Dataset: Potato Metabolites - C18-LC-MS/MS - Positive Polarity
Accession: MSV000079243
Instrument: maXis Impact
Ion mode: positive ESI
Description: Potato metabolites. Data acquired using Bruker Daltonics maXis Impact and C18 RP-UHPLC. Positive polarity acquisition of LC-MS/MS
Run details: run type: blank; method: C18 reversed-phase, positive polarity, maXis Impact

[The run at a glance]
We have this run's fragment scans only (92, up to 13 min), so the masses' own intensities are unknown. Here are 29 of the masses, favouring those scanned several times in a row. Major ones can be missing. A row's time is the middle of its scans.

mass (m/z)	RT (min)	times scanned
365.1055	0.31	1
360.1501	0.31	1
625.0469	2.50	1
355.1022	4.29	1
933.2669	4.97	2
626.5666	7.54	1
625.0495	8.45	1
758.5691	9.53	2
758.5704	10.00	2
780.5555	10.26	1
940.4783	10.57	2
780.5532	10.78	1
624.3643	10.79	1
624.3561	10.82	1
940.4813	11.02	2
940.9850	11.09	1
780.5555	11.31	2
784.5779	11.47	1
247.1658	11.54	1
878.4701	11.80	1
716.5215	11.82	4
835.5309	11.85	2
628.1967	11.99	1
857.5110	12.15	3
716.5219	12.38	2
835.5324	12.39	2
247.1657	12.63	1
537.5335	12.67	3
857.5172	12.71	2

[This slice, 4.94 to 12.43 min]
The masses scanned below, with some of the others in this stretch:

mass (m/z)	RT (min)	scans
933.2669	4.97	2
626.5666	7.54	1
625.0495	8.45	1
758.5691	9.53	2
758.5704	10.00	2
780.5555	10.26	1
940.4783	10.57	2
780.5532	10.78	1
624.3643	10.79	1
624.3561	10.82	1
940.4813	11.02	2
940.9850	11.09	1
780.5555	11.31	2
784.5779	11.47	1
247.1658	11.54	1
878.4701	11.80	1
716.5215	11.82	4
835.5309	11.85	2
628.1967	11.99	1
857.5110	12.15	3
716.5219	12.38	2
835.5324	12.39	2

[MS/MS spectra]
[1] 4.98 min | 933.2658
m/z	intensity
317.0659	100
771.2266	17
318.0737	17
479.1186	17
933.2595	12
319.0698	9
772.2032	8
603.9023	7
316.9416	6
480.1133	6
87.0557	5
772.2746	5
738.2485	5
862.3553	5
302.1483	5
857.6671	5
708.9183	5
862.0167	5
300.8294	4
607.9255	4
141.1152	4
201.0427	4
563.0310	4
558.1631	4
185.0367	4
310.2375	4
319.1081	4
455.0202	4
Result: Ion formula C43H49O23+; adduct and structure open. (p = 0.99).
Peak assignments: 933.2595 = C43H49O23+ precursor | 771.2266 = C41H39O15+ | 479.1186 = C22H23O12+ | 318.0737 = C16H14O7+• | 317.0659 = C16H13O7+

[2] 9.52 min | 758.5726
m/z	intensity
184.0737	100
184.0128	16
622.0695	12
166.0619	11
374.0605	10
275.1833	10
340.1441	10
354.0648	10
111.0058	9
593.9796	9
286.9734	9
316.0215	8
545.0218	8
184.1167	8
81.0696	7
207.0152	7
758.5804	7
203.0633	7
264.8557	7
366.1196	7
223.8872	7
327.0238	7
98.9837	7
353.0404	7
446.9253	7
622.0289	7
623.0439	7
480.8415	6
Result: phosphatidylcholine; PC 34:2; C42H80NO8P; [M+H]+. Only the total of carbons and double bonds is known.
Peak assignments: 275.1833 = C14H27O5+ | 184.0737 = C5H15NO4P+ | 166.0619 = C5H13NO3P+ | 98.9837 = H4O4P+ | 81.0696 = C6H9+

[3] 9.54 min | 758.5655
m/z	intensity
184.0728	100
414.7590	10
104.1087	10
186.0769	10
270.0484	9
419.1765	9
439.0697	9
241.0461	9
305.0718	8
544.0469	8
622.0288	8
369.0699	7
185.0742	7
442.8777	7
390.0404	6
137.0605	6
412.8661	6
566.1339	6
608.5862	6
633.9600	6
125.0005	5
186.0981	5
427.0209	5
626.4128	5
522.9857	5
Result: Fragments are those of a phosphatidylcholine. Mass fits PC 34:2, C42H80NO8P, as [M+H]+. Only the total of carbons and double bonds is known.
Peak assignments: 241.0461 = C7H14O7P+ | 184.0728 = C5H15NO4P+ | 137.0605 = C8H9O2+ | 125.0005 = C2H6O4P+

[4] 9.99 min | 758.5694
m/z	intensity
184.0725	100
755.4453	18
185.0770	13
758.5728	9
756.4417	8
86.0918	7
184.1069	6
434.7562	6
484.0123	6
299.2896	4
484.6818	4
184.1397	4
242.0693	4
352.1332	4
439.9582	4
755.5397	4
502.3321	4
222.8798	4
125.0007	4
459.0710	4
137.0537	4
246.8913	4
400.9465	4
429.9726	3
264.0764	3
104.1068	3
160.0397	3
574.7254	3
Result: PC 34:2, C42H80NO8P, [M+H]+; phosphatidylcholine by its class-specific fragments. Sum composition; the individual chains are not resolved.
Peak assignments: 758.5728 = C42H81NO8P+ precursor | 184.0725 = C5H15NO4P+

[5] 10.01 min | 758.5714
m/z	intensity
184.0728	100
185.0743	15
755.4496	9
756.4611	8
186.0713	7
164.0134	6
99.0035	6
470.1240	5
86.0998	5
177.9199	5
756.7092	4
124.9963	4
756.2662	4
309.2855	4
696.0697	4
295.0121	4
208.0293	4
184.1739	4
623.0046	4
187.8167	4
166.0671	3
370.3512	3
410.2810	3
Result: Lipid: PC 34:2 (C42H80NO8P, [M+H]+). Sum composition; the individual chains are not resolved.
Peak assignments: 184.0728 = C5H15NO4P+

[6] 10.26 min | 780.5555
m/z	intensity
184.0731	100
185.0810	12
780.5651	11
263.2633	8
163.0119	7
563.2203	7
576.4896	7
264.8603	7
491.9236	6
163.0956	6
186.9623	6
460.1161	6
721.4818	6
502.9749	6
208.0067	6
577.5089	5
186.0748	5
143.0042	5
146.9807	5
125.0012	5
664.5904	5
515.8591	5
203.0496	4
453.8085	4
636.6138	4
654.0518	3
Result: Likely formula C44H78NO8P ([M+H]+, ion C44H79NO8P+). (p = 0.97).
Peak assignments: 721.4818 = C41H70O8P+ (C3H9N lost) | 664.5904 = C41H78NO5+ (C3HO3P lost) | 186.9623 = C2H4O8P+ | 185.0810 = C9H13O4+ | 184.0731 = C5H15NO4P+ | 163.0956 = C7H15O4+

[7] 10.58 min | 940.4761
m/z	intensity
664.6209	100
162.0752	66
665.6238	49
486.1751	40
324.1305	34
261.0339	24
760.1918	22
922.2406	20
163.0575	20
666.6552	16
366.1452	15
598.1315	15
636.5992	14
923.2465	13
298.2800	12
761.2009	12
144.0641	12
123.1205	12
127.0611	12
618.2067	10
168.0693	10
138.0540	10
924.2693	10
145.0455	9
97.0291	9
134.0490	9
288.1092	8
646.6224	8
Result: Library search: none. No confident formula. Small ions: 97.0291 C5H5O2+.

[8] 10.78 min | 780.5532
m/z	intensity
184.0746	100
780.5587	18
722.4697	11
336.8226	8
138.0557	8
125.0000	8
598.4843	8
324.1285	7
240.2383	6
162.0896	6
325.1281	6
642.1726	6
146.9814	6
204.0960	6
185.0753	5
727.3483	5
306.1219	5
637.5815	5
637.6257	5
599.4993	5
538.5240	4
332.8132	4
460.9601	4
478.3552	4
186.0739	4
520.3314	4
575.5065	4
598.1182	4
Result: Likely the lipid PC 36:5 (C44H78NO8P, [M+H]+). (p = 0.82).
Peak assignments: 780.5587 = C44H79NO8P+ precursor | 722.4697 = C40H69NO8P+ (C4H10 lost) | 478.3552 = C28H48NO5+ | 138.0557 = C7H8NO2+ | 125.0000 = C2H6O4P+

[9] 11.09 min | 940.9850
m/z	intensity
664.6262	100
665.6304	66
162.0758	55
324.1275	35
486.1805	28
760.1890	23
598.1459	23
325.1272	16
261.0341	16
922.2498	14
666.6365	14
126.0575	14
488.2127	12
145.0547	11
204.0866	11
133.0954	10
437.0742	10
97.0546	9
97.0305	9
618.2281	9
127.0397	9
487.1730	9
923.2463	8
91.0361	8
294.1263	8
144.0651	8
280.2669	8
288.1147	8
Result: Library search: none. No confident formula. Small ions: 144.0651 C6H10NO3+.

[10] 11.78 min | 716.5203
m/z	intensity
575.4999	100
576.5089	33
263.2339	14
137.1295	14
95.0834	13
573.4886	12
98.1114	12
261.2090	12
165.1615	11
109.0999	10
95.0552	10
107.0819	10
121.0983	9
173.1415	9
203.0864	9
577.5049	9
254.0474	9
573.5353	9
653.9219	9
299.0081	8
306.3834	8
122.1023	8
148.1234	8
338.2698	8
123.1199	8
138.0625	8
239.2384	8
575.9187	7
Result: Level 3: PE 34:2 | C39H74NO8P | [M+H]+. Only the total of carbons and double bonds is known.
Peak assignments: 576.5089 = C33H71NO4P+ (C6H4O4 lost) | 575.4999 = C37H67O4+ (C2H8NO4P lost) | 573.4886 = C37H65O4+ | 338.2698 = C20H36NO3+ | 261.2090 = C17H27NO+• | 239.2384 = C16H31O+ | 203.0864 = C16H11+ | 109.0999 = C8H13+

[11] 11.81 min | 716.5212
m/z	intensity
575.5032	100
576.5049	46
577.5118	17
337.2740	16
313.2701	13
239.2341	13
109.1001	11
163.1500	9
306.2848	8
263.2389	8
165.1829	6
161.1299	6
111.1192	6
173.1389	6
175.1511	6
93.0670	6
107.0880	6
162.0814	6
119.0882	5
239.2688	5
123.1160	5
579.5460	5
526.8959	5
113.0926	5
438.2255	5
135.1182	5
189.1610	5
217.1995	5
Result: [M+H]+ of PE 34:2, C39H74NO8P (rule-based lipid annotation). Sum composition; the individual chains are not resolved.
Peak assignments: 575.5032 = C37H67O4+ (C2H8NO4P lost) | 438.2255 = C19H37NO8P+ | 337.2740 = C21H37O3+ | 123.1160 = C9H15+ | 109.1001 = C8H13+

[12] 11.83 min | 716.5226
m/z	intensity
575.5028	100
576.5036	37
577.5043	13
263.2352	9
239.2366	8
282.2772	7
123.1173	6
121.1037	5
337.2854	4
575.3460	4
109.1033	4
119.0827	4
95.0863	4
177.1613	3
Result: Fragments are those of a phosphatidylethanolamine. Mass fits PE 34:2, C39H74NO8P, as [M+H]+.
Peak assignments: 575.5028 = C37H67O4+ (C2H8NO4P lost) | 337.2854 = C18H42O3P+ | 282.2772 = C18H36NO+ | 263.2352 = C18H31O+ | 239.2366 = C16H31O+ | 123.1173 = C9H15+ | 95.0863 = C7H11+

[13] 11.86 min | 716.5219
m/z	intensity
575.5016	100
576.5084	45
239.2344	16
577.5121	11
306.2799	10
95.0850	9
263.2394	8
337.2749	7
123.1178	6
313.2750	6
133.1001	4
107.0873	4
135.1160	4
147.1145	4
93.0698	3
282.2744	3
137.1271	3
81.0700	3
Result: Level 3: PE 34:2 | C39H74NO8P | [M+H]+. Sum composition; the individual chains are not resolved.
Peak assignments: 576.5084 = C33H71NO4P+ (C6H4O4 lost) | 575.5016 = C37H67O4+ (C2H8NO4P lost) | 337.2749 = C21H37O3+ | 313.2750 = C19H37O3+ | 306.2799 = C20H36NO+ | 123.1178 = C9H15+ | 95.0850 = C7H11+

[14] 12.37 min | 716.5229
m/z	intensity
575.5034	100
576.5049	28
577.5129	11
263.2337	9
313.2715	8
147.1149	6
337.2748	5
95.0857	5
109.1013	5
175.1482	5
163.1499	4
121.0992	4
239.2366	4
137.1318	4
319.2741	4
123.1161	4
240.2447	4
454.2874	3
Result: phosphatidylethanolamine; PE 34:2; C39H74NO8P; [M+H]+.
Peak assignments: 575.5034 = C37H67O4+ (C2H8NO4P lost) | 337.2748 = C21H37O3+ | 313.2715 = C19H37O3+ | 239.2366 = C16H31O+ | 175.1482 = C13H19+ | 137.1318 = C10H17+ | 109.1013 = C8H13+ | 95.0857 = C7H11+

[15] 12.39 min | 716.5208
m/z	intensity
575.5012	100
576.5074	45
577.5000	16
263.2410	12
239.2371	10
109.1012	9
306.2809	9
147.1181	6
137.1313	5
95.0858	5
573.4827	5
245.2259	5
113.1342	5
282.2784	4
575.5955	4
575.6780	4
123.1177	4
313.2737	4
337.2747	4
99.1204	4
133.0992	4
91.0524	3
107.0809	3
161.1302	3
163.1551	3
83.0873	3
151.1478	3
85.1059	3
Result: PE 34:2, C39H74NO8P, [M+H]+; phosphatidylethanolamine by its class-specific fragments.
Peak assignments: 575.5012 = C37H67O4+ (C2H8NO4P lost) | 306.2809 = C20H36NO+ | 282.2784 = C18H36NO+ | 245.2259 = C18H29+ | 239.2371 = C16H31O+ | 137.1313 = C10H17+ | 123.1177 = C9H15+ | 109.1012 = C8H13+ | 95.0858 = C7H11+

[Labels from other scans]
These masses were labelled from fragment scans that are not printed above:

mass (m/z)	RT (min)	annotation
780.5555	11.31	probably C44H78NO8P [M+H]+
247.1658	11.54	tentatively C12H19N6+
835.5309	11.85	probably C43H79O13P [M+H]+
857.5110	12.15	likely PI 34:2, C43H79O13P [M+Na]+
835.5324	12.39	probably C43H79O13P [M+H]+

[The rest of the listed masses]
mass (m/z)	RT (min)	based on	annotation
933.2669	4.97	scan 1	C43H49O23+
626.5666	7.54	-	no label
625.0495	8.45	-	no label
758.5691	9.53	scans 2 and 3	PC 34:2, C42H80NO8P [M+H]+
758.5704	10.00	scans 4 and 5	PC 34:2, C42H80NO8P [M+H]+
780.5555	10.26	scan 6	probably C44H78NO8P [M+H]+
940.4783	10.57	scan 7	no label
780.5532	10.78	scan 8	likely PC 36:5, C44H78NO8P [M+H]+
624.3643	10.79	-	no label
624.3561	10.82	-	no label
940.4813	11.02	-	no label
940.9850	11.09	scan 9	no label
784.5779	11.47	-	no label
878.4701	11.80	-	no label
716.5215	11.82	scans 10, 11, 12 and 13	PE 34:2, C39H74NO8P [M+H]+
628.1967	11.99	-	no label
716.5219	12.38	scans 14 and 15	PE 34:2, C39H74NO8P [M+H]+